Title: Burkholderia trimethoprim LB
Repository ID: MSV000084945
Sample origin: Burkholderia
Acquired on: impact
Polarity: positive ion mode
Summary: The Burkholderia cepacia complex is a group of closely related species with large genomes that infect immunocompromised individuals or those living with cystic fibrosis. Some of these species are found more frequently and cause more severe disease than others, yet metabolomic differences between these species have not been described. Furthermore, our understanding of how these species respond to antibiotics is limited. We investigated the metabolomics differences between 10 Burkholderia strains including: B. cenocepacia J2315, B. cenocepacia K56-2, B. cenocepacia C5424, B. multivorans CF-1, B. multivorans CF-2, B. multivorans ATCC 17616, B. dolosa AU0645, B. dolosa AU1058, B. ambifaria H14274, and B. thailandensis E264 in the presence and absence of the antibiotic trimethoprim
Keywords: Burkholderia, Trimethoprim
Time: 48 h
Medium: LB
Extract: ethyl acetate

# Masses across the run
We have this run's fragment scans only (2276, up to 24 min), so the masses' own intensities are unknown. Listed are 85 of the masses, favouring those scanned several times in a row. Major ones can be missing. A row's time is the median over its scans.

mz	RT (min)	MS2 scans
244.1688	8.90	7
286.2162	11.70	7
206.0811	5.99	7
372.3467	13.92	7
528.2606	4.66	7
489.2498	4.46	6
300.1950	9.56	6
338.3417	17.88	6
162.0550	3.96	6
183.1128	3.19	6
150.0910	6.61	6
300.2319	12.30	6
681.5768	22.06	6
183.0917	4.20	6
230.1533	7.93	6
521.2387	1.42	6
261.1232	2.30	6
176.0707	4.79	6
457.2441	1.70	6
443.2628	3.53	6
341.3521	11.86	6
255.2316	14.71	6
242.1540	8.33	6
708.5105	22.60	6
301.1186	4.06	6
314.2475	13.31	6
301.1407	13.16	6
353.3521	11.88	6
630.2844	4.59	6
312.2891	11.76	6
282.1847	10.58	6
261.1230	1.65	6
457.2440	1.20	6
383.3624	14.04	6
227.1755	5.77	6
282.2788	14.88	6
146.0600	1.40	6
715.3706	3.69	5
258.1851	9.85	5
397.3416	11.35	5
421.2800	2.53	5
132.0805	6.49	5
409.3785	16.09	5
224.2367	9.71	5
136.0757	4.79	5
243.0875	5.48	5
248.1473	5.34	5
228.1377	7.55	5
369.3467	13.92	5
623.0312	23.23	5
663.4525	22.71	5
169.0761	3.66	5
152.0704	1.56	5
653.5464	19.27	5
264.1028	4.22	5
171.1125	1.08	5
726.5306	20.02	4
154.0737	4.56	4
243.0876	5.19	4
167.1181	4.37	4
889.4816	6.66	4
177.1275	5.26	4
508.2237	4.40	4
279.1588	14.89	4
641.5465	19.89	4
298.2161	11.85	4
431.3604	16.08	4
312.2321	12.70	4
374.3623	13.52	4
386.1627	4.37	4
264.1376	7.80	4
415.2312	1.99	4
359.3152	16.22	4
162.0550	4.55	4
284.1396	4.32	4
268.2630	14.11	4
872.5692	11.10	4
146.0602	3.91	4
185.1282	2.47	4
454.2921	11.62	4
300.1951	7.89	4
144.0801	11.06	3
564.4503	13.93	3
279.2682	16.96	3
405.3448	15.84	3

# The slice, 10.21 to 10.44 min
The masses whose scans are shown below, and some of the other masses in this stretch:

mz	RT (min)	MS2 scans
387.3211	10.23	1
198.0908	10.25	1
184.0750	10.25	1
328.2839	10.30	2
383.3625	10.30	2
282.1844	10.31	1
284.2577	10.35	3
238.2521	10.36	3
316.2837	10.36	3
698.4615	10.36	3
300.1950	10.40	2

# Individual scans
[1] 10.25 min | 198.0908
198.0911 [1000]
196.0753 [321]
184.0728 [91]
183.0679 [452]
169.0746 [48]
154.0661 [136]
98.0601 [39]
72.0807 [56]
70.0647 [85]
The ion is C13H12NO+. Possibly formed in the source.

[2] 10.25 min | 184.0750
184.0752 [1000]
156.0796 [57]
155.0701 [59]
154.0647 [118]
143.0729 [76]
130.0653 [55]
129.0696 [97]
Tentatively Phenoxazine, c1ccc2c(c1)Nc1ccccc1O2 or a related isomer (C12H9NO, [M+H]+). Confidence 0.51.
Peaks:
- m/z 129.0696 C10H9+ (C2HNO lost)
- m/z 130.0653 C9H8N+ (C3H2O lost)
- m/z 143.0729 C10H9N+•
- m/z 154.0647 C11H8N+ (CH2O lost)
- m/z 184.0752 C12H10NO+ (precursor)
Structure candidates for C12H9NO [M+H]+, most likely first:
- Phenoxazine, c1ccc2c(c1)Nc1ccccc1O2: 0.21
- none of these: 0.79

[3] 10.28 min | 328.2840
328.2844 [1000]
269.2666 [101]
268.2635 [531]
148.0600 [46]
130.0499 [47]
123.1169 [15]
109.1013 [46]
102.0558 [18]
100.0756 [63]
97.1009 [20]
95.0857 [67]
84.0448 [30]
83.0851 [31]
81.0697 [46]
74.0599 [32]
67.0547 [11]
The ion is C19H38NO3+. Confidence 1.00.
Peaks:
- m/z 74.0599 C3H8NO+
- m/z 81.0697 C6H9+
- m/z 83.0851 C6H11+
- m/z 84.0448 C4H6NO+
- m/z 95.0857 C7H11+
- m/z 100.0756 C5H10NO+
- m/z 109.1013 C8H13+
- m/z 130.0499 C5H8NO3+
- m/z 268.2635 C17H34NO+ (C2H4O2 lost)
- m/z 328.2844 C19H38NO3+ (precursor)

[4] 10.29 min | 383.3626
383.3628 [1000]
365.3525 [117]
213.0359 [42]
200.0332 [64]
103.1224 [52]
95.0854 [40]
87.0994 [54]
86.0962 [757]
Likely formula C23H46N2O2 ([M+H]+, ion C23H47N2O2+). Confidence 0.91.
Peaks:
- m/z 86.0962 C5H12N+
- m/z 95.0854 C7H11+
- m/z 103.1224 C5H15N2+
- m/z 365.3525 C23H45N2O+ (H2O lost)
- m/z 383.3628 C23H47N2O2+ (precursor)

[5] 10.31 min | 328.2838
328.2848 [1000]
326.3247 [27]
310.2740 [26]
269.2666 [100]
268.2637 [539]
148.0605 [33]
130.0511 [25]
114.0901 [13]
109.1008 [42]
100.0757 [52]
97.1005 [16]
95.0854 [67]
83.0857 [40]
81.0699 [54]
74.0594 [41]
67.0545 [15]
The ion is C19H38NO3+. Confidence 1.00.
Peaks:
- m/z 74.0594 C3H8NO+
- m/z 81.0699 C6H9+
- m/z 83.0857 C6H11+
- m/z 95.0854 C7H11+
- m/z 100.0757 C5H10NO+
- m/z 109.1008 C8H13+
- m/z 268.2637 C17H34NO+ (C2H4O2 lost)
- m/z 310.2740 C19H36NO2+ (H2O lost)
- m/z 328.2848 C19H38NO3+ (precursor)

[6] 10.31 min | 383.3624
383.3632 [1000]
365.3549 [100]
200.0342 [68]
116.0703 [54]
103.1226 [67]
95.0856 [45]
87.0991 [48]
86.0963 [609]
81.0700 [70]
Likely formula C23H46N2O2 ([M+H]+, ion C23H47N2O2+). Confidence 0.91.
Peaks:
- m/z 81.0700 C6H9+
- m/z 86.0963 C5H12N+
- m/z 95.0856 C7H11+
- m/z 103.1226 C5H15N2+
- m/z 116.0703 C5H10NO2+
- m/z 383.3632 C23H47N2O2+ (precursor)

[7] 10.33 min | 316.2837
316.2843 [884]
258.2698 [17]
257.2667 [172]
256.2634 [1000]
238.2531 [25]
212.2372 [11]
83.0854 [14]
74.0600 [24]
Likely formula C18H37NO3 ([M+H]+, ion C18H38NO3+). Confidence 0.99.
Peaks:
- m/z 256.2634 C16H34NO+ (C2H4O2 lost)
- m/z 316.2843 C18H38NO3+ (precursor)

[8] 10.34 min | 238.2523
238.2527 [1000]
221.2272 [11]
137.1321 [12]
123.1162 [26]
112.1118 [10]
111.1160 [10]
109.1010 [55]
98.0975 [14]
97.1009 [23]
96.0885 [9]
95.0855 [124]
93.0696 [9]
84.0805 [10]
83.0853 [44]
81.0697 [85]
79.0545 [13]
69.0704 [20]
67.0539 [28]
The ion is C16H32N+. Confidence 1.00.
Peaks:
- m/z 67.0539 C5H7+
- m/z 69.0704 C5H9+
- m/z 79.0545 C6H7+
- m/z 81.0697 C6H9+
- m/z 83.0853 C6H11+
- m/z 84.0805 C5H10N+
- m/z 93.0696 C7H9+
- m/z 95.0855 C7H11+
- m/z 97.1009 C7H13+
- m/z 109.1010 C8H13+
- m/z 111.1160 C8H15+
- m/z 112.1118 C7H14N+
- m/z 123.1162 C9H15+
- m/z 137.1321 C10H17+
- m/z 221.2272 C16H29+ (NH3 lost)
- m/z 238.2527 C16H32N+ (precursor)

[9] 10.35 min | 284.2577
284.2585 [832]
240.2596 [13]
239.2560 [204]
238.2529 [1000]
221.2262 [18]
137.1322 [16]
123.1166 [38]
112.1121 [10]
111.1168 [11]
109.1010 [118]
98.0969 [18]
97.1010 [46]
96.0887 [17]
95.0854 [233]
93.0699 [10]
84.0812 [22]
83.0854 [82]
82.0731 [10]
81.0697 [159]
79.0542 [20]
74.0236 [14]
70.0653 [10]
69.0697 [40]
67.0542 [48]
Likely formula C17H33NO2 ([M+H]+, ion C17H34NO2+). Confidence 0.96.
Peaks:
- m/z 67.0542 C5H7+
- m/z 81.0697 C6H9+
- m/z 83.0854 C6H11+
- m/z 95.0854 C7H11+
- m/z 97.1010 C7H13+
- m/z 109.1010 C8H13+
- m/z 238.2529 C16H32N+ (CH2O2 lost)
- m/z 284.2585 C17H34NO2+ (precursor)
Structure candidates for C17H33NO2 [M+H]+, most likely first:
- CCCCCCCCCCCC1CCCC(C(=O)O)N1 (in silico): 0.09
- CCCCCCC=CCCCCCCCC(N)C(=O)O (in silico): 0.08
- 5-dodecylpyrrolidine-2-carboxylic acid, CCCCCCCCCCCCC1CCC(C(=O)O)N1: 0.08
- none of these: 0.75

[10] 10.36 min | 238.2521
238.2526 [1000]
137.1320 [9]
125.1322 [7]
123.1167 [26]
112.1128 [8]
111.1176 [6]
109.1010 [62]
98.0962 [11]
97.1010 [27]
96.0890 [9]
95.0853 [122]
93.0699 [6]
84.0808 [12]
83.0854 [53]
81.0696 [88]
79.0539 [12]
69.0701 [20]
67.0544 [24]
The ion is C16H32N+. Confidence 1.00.
Peaks:
- m/z 67.0544 C5H7+
- m/z 69.0701 C5H9+
- m/z 79.0539 C6H7+
- m/z 81.0696 C6H9+
- m/z 83.0854 C6H11+
- m/z 84.0808 C5H10N+
- m/z 93.0699 C7H9+
- m/z 95.0853 C7H11+
- m/z 97.1010 C7H13+
- m/z 98.0962 C6H12N+
- m/z 109.1010 C8H13+
- m/z 111.1176 C8H15+
- m/z 112.1128 C7H14N+
- m/z 123.1167 C9H15+
- m/z 125.1322 C9H17+
- m/z 137.1320 C10H17+
- m/z 238.2526 C16H32N+ (precursor)

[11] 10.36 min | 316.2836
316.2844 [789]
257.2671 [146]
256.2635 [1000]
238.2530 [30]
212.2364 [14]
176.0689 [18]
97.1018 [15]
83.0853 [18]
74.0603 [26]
Likely formula C18H37NO3 ([M+H]+, ion C18H38NO3+). Confidence 0.99.
Peaks:
- m/z 256.2635 C16H34NO+ (C2H4O2 lost)
- m/z 316.2844 C18H38NO3+ (precursor)

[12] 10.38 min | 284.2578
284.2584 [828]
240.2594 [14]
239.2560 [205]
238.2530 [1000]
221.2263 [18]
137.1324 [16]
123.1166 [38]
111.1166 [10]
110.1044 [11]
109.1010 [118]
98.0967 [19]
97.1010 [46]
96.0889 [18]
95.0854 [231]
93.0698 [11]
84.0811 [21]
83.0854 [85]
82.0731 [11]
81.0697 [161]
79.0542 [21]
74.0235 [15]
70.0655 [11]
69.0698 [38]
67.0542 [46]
Likely formula C17H33NO2 ([M+H]+, ion C17H34NO2+). Confidence 0.96.
Peaks:
- m/z 67.0542 C5H7+
- m/z 81.0697 C6H9+
- m/z 83.0854 C6H11+
- m/z 95.0854 C7H11+
- m/z 97.1010 C7H13+
- m/z 109.1010 C8H13+
- m/z 238.2530 C16H32N+ (CH2O2 lost)
- m/z 284.2584 C17H34NO2+ (precursor)
Structure candidates for C17H33NO2 [M+H]+, most likely first:
- CCCCCCCCCCCC1CCCC(C(=O)O)N1 (in silico): 0.09
- CCCCCCC=CCCCCCCCC(N)C(=O)O (in silico): 0.08
- 5-dodecylpyrrolidine-2-carboxylic acid, CCCCCCCCCCCCC1CCC(C(=O)O)N1: 0.08
- none of these: 0.75

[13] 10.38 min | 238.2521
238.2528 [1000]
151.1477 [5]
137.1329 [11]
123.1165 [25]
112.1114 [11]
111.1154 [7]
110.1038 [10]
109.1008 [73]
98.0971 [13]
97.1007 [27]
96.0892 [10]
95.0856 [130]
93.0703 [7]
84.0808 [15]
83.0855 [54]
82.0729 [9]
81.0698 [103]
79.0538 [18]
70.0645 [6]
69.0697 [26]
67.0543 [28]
Likely formula C16H31N ([M+H]+, ion C16H32N+). Confidence 0.86.
Peaks:
- m/z 67.0543 C5H7+
- m/z 69.0697 C5H9+
- m/z 70.0645 C4H8N+
- m/z 79.0538 C6H7+
- m/z 81.0698 C6H9+
- m/z 83.0855 C6H11+
- m/z 84.0808 C5H10N+
- m/z 93.0703 C7H9+
- m/z 95.0856 C7H11+
- m/z 97.1007 C7H13+
- m/z 98.0971 C6H12N+
- m/z 109.1008 C8H13+
- m/z 112.1114 C7H14N+
- m/z 123.1165 C9H15+
- m/z 137.1329 C10H17+
- m/z 151.1477 C11H19+ (C5H13N lost)
- m/z 238.2528 C16H32N+ (precursor)

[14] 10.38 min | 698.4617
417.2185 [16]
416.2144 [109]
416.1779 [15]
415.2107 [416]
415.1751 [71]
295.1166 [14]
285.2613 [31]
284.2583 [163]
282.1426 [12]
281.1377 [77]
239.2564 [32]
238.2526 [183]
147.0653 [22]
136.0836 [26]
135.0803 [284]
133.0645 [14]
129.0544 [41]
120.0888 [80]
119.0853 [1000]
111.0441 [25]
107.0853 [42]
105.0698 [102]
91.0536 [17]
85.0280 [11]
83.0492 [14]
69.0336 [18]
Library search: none. Formula: undetermined. Small ions: 119.0853 C9H11+, 105.0698 C8H9+.

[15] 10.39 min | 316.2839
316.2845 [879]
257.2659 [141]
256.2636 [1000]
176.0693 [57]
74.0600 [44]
Likely formula C18H37NO3 ([M+H]+, ion C18H38NO3+). Confidence 0.99.
Peaks:
- m/z 74.0600 C3H8NO+
- m/z 256.2636 C16H34NO+ (C2H4O2 lost)
- m/z 316.2845 C18H38NO3+ (precursor)

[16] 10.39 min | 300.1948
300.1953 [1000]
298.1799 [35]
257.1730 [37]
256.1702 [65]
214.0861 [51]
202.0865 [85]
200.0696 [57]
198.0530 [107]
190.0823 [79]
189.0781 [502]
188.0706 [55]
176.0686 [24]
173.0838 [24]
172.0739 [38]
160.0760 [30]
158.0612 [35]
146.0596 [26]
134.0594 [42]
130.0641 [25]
Likely formula C19H25NO2 ([M+H]+, ion C19H26NO2+). Confidence 0.95.
Peaks:
- m/z 130.0641 C9H8N+
- m/z 134.0594 C8H8NO+
- m/z 146.0596 C9H8NO+
- m/z 160.0760 C10H10NO+
- m/z 188.0706 C11H10NO2+
- m/z 189.0781 C11H11NO2+•
- m/z 200.0696 C12H10NO2+
- m/z 202.0865 C12H12NO2+ (C7H14 lost)
- m/z 214.0861 C13H12NO2+ (C6H14 lost)
- m/z 256.1702 C17H22NO+ (C2H4O lost)
- m/z 300.1953 C19H26NO2+ (precursor)

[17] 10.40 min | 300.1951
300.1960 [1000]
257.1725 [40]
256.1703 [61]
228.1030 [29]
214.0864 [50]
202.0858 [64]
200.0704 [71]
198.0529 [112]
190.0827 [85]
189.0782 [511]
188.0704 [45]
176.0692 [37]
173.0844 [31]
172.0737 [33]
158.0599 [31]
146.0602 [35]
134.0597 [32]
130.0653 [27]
Likely formula C19H25NO2 ([M+H]+, ion C19H26NO2+). Confidence 0.95.
Peaks:
- m/z 130.0653 C9H8N+
- m/z 134.0597 C8H8NO+
- m/z 146.0602 C9H8NO+
- m/z 158.0599 C10H8NO+
- m/z 188.0704 C11H10NO2+
- m/z 189.0782 C11H11NO2+•
- m/z 200.0704 C12H10NO2+
- m/z 202.0858 C12H12NO2+ (C7H14 lost)
- m/z 214.0864 C13H12NO2+ (C6H14 lost)
- m/z 228.1030 C14H14NO2+ (C5H12 lost)
- m/z 256.1703 C17H22NO+ (C2H4O lost)
- m/z 300.1960 C19H26NO2+ (precursor)

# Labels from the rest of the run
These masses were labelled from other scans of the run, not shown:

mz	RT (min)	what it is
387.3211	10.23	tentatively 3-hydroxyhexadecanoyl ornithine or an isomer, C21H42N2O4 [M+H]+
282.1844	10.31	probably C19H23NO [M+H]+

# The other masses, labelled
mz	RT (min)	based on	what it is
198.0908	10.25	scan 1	probably C13H12NO+
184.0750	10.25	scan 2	tentatively Phenoxazine or an isomer, C12H9NO [M+H]+
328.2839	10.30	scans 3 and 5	C19H38NO3+
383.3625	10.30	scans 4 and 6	probably C23H46N2O2 [M+H]+
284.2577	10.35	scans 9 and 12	probably C17H33NO2 [M+H]+
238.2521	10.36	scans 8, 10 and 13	probably C16H31N [M+H]+
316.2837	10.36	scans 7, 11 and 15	probably C18H37NO3 [M+H]+
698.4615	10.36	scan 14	unlabelled
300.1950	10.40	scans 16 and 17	probably C19H25NO2 [M+H]+